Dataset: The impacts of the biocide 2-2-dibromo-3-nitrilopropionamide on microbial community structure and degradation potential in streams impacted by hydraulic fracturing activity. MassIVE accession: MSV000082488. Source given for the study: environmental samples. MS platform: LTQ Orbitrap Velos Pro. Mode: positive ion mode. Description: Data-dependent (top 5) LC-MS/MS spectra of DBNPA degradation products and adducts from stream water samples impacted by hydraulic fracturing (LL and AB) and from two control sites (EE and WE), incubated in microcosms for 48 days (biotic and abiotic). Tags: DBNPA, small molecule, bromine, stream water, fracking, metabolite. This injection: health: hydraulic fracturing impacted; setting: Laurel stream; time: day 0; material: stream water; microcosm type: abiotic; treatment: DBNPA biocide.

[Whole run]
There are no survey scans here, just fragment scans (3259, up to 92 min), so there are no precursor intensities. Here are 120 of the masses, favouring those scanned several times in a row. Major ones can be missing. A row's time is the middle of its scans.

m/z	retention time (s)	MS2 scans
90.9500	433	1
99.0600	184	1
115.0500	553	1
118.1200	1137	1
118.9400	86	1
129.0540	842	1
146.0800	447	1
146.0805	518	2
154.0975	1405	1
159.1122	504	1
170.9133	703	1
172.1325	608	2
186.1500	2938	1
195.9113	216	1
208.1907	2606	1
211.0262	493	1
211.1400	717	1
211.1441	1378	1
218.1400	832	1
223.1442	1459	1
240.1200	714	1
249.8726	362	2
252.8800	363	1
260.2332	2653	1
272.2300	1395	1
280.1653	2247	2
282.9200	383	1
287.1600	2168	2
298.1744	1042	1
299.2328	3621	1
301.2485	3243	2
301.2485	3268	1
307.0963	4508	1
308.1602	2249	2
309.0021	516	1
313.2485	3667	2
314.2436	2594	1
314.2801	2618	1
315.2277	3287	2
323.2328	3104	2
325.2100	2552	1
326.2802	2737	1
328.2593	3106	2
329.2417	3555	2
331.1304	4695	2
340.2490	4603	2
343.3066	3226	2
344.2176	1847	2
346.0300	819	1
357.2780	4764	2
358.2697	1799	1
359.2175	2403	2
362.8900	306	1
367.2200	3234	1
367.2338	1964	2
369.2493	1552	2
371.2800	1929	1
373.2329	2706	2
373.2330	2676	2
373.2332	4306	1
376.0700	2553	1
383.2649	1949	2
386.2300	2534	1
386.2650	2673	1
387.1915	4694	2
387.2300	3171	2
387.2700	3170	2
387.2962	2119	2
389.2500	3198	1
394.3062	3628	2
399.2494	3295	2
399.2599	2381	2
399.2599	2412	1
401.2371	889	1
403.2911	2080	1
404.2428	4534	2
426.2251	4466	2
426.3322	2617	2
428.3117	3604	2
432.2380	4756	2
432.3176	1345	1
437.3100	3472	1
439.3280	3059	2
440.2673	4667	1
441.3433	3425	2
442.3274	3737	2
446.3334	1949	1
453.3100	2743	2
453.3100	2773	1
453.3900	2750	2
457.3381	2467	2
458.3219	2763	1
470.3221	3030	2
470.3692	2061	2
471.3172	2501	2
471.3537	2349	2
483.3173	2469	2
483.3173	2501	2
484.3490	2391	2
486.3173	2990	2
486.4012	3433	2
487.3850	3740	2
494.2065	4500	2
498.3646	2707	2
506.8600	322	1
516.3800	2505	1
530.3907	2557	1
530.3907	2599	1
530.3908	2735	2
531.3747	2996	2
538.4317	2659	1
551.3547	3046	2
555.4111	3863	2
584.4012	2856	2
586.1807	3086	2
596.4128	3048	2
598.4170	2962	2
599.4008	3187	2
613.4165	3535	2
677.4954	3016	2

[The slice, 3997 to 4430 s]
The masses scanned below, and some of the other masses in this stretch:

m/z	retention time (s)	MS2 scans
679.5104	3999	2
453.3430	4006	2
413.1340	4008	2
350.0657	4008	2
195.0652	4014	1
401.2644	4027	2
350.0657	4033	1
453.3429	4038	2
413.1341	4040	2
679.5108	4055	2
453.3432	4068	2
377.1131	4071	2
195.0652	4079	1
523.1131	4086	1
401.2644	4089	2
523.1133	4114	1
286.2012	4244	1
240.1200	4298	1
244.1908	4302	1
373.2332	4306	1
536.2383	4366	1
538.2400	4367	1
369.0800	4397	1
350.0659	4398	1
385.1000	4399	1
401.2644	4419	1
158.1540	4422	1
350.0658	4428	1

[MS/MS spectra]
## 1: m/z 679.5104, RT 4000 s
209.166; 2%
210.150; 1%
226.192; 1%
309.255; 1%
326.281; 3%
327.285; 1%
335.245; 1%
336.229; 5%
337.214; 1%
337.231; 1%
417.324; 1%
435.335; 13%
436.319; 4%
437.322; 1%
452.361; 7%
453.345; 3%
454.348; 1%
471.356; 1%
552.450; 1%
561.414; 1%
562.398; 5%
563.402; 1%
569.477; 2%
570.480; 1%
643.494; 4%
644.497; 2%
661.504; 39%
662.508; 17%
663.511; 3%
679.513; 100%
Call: Ion C36H67N6O6+, likely [M+H]+ of C36H66N6O6; structure open.
Peak formulas, by exact mass:
- 209.166 C12H21N2O+
- 336.229 C18H30N3O3+
- 435.335 C24H43N4O3+
- 436.319 C24H42N3O4+
- 452.361 C24H46N5O3+
- 453.345 C24H45N4O4+
- 562.398 C30H52N5O5+
- 643.494 C36H63N6O4+ (loss of 2 H2O)
- 661.504 C36H65N6O5+ (loss of H2O)
- 679.513 C36H67N6O6+ precursor
Candidates for C36H66N6O6 [M+H]+, with the chance of each:
- O=C1CCCCC(=O)NCCCCCCNC(=O)CCCCC(=O)NCCCCCCNC(=O)CCCCC(=O)NCCCCCCN1 (0.17)
- none of these (0.83)

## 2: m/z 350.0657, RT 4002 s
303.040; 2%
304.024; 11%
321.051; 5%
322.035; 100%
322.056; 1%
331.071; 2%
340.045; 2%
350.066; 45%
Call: Neutral losses: C2H4 to 322.035, C2H6O to 304.024.

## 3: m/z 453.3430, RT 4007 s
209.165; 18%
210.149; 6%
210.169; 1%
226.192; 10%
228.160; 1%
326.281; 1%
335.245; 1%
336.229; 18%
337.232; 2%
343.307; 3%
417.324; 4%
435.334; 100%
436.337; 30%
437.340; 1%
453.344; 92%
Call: Tentatively O=C1CCCCC(=O)NCCCCCCNC(=O)CCCCC(=O)NCCCCCCN1 (C24H44N4O4, [M+H]+). Likely class: Lactams.
Peak formulas, by exact mass:
- 209.165 C12H21N2O+
- 210.149 C12H20NO2+
- 226.192 C12H24N3O+
- 336.229 C18H30N3O3+
- 417.324 C24H41N4O2+ (loss of 2 H2O)
- 435.334 C24H43N4O3+ (loss of H2O)
- 453.344 C24H45N4O4+ precursor
Candidates for C24H44N4O4 [M+H]+, with the chance of each:
- O=C1CCCCC(=O)NCCCCCCNC(=O)CCCCC(=O)NCCCCCCN1 (0.65)
- O=C1CCCCCNC(=O)CCCCCNC(=O)CCCCCNC(=O)CCCCCN1 (0.08)
- none of these (0.27)

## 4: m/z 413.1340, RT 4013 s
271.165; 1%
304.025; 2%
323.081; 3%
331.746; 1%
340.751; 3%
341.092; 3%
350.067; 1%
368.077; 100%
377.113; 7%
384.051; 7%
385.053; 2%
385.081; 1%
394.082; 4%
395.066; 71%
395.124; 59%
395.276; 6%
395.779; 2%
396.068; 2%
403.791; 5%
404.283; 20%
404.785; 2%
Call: Neutral losses: H2O to 395.124, C2H7N to 368.077.

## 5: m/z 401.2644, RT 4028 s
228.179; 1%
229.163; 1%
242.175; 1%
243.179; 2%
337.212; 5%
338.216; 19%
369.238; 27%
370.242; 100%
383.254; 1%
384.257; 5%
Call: Tentative composition C20H37N2O6+. Some main peaks are unassigned, so the spectrum may be mixed.

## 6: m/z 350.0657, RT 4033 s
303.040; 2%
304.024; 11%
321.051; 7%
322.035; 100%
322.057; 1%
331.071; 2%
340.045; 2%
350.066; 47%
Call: Neutral losses: C2H4 to 322.035, C2H6O to 304.024.

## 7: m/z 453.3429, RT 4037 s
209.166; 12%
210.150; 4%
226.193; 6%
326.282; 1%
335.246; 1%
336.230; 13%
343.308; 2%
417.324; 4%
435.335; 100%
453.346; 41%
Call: Tentatively O=C1CCCCC(=O)NCCCCCCNC(=O)CCCCC(=O)NCCCCCCN1 (C24H44N4O4, [M+H]+). Likely class: Lactams.
Peak formulas, by exact mass:
- 209.166 C12H21N2O+
- 435.335 C24H43N4O3+ (loss of H2O)
- 453.346 C24H45N4O4+ precursor
Candidates for C24H44N4O4 [M+H]+, with the chance of each:
- O=C1CCCCC(=O)NCCCCCCNC(=O)CCCCC(=O)NCCCCCCN1 (0.64)
- O=C1CCCCCNC(=O)CCCCCNC(=O)CCCCCNC(=O)CCCCCN1 (0.08)
- none of these (0.28)

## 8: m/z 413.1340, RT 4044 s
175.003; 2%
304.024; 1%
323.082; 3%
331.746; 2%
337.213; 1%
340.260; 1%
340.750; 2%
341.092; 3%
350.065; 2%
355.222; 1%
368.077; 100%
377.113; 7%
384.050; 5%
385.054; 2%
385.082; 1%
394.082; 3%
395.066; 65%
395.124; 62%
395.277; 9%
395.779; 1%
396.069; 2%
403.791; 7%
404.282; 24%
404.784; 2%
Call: Neutral losses: H2O to 395.124, C2H7N to 368.077.

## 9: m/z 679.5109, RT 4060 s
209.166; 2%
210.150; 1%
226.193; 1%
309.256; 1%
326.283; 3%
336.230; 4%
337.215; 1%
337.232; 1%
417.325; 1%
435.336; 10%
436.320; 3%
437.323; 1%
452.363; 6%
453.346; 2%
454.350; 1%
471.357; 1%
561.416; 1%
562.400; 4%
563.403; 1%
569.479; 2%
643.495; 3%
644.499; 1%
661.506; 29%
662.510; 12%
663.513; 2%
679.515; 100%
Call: Ion C36H67N6O6+, likely [M+H]+ of C36H66N6O6; structure open.
Peak formulas, by exact mass:
- 435.336 C26H45NO4+•
- 436.320 C26H44O5+•
- 453.346 C24H45N4O4+
- 679.515 C36H67N6O6+ precursor
Candidates for C36H66N6O6 [M+H]+, with the chance of each:
- O=C1CCCCC(=O)NCCCCCCNC(=O)CCCCC(=O)NCCCCCCNC(=O)CCCCC(=O)NCCCCCCN1 (0.17)
- none of these (0.83)

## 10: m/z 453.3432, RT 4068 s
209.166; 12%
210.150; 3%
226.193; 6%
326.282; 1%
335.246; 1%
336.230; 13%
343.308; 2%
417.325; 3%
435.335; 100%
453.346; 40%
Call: Tentatively O=C1CCCCC(=O)NCCCCCCNC(=O)CCCCC(=O)NCCCCCCN1 (C24H44N4O4, [M+H]+). Likely class: Lactams.
Peak formulas, by exact mass:
- 209.166 C12H21N2O+
- 435.335 C24H43N4O3+ (loss of H2O)
- 453.346 C24H45N4O4+ precursor
Candidates for C24H44N4O4 [M+H]+, with the chance of each:
- O=C1CCCCC(=O)NCCCCCCNC(=O)CCCCC(=O)NCCCCCCN1 (0.64)
- O=C1CCCCCNC(=O)CCCCCNC(=O)CCCCCNC(=O)CCCCCN1 (0.08)
- none of these (0.28)

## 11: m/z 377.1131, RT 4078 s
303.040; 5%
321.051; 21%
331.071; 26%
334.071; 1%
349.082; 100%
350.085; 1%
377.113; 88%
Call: Neutral losses: C2H4 to 349.082, C2H6O to 331.071, C4H8 to 321.051. Ranked ion formulas (unconfirmed): C21H17N2O5+, score 0.45.

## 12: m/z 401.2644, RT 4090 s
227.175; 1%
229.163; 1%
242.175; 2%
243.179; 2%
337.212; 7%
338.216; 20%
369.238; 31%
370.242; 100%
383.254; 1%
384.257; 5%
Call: Tentative composition C20H37N2O6+. Some main peaks are unassigned, so the spectrum may be mixed.

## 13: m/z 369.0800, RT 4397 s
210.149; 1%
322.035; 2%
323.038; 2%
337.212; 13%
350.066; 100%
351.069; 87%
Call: Neutral losses: H2O to 351.069. Ranked ion formulas (unconfirmed): C13H19N2NaO7P+, score 0.10.

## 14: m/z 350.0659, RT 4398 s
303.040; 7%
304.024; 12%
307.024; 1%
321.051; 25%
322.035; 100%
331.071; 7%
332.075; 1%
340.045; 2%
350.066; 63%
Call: Neutral losses: C2H4 to 322.035, C2H6O to 304.024.

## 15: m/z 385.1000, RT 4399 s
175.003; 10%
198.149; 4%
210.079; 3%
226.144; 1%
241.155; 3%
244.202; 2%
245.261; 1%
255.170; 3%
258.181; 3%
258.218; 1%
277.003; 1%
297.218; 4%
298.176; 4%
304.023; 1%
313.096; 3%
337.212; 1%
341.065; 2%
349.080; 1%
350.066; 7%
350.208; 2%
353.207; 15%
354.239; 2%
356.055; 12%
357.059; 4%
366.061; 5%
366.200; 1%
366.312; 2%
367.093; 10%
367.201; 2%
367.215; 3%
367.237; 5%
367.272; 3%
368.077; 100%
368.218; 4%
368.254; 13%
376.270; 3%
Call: Ranked ion formulas (unconfirmed): C12H22N2O10P+, score 0.51; C19H17N2O7+, score 0.31; C14H22KN2O8+, score 0.18. If C12H22N2O10P+: assigned product ions: 368.077 C12H19NO10P+, 367.093 C12H20N2O9P+, 350.066 C12H17NO9P+, 198.149 C11H20NO2+.

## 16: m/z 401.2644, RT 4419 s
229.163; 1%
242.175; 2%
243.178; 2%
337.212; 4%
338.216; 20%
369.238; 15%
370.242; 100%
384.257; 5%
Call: Tentative composition C20H37N2O6+. Some main peaks are unassigned, so the spectrum may be mixed.

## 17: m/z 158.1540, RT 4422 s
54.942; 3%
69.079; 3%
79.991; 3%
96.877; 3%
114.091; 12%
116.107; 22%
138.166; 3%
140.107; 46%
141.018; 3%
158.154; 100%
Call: Ion C9H20NO+, likely [M+H]+ of C9H19NO; structure open.

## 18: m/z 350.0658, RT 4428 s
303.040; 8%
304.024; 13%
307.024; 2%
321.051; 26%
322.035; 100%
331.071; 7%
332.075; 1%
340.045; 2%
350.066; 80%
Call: Neutral losses: C2H4 to 322.035, C2H6O to 304.024.

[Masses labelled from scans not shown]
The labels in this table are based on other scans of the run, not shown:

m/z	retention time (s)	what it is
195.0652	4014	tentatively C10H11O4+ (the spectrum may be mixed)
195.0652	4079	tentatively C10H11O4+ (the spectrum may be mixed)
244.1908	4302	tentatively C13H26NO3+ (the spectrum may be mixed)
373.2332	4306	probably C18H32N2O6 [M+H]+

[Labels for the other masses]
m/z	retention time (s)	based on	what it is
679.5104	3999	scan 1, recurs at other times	probably C36H66N6O6 [M+H]+ (perhaps background, or a peak's tail)
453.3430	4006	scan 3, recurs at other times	tentatively O=C1CCCCC(=O)NCCCCCCNC(=O)CCCCC(=O)NCCCCCCN1, C24H44N4O4 [M+H]+, usually a lab contaminant (perhaps background, or a peak's tail)
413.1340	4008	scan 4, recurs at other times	no label (perhaps background, or a peak's tail)
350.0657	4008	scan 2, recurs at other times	no label (perhaps background, or a peak's tail)
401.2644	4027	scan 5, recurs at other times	tentatively C20H37N2O6+ (the spectrum may be mixed) (perhaps background, or a peak's tail)
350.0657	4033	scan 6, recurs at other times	no label (perhaps background, or a peak's tail)
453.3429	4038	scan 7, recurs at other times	tentatively O=C1CCCCC(=O)NCCCCCCNC(=O)CCCCC(=O)NCCCCCCN1, C24H44N4O4 [M+H]+, usually a lab contaminant (perhaps background, or a peak's tail)
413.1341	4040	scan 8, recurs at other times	no label (perhaps background, or a peak's tail)
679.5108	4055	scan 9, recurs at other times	probably C36H66N6O6 [M+H]+ (perhaps background, or a peak's tail)
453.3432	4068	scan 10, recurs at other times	tentatively O=C1CCCCC(=O)NCCCCCCNC(=O)CCCCC(=O)NCCCCCCN1, C24H44N4O4 [M+H]+, usually a lab contaminant (perhaps background, or a peak's tail)
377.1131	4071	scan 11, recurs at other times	no label (perhaps background, or a peak's tail)
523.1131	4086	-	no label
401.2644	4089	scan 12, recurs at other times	tentatively C20H37N2O6+ (the spectrum may be mixed) (perhaps background, or a peak's tail)
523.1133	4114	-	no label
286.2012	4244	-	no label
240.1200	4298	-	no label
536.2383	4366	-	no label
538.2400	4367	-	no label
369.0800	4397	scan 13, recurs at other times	no label (perhaps background, or a peak's tail)
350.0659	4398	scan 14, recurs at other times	no label (perhaps background, or a peak's tail)
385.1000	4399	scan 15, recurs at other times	no label (perhaps background, or a peak's tail)
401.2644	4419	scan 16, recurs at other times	tentatively C20H37N2O6+ (the spectrum may be mixed) (perhaps background, or a peak's tail)
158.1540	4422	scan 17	probably C9H19NO [M+H]+
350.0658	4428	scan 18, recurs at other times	no label (perhaps background, or a peak's tail)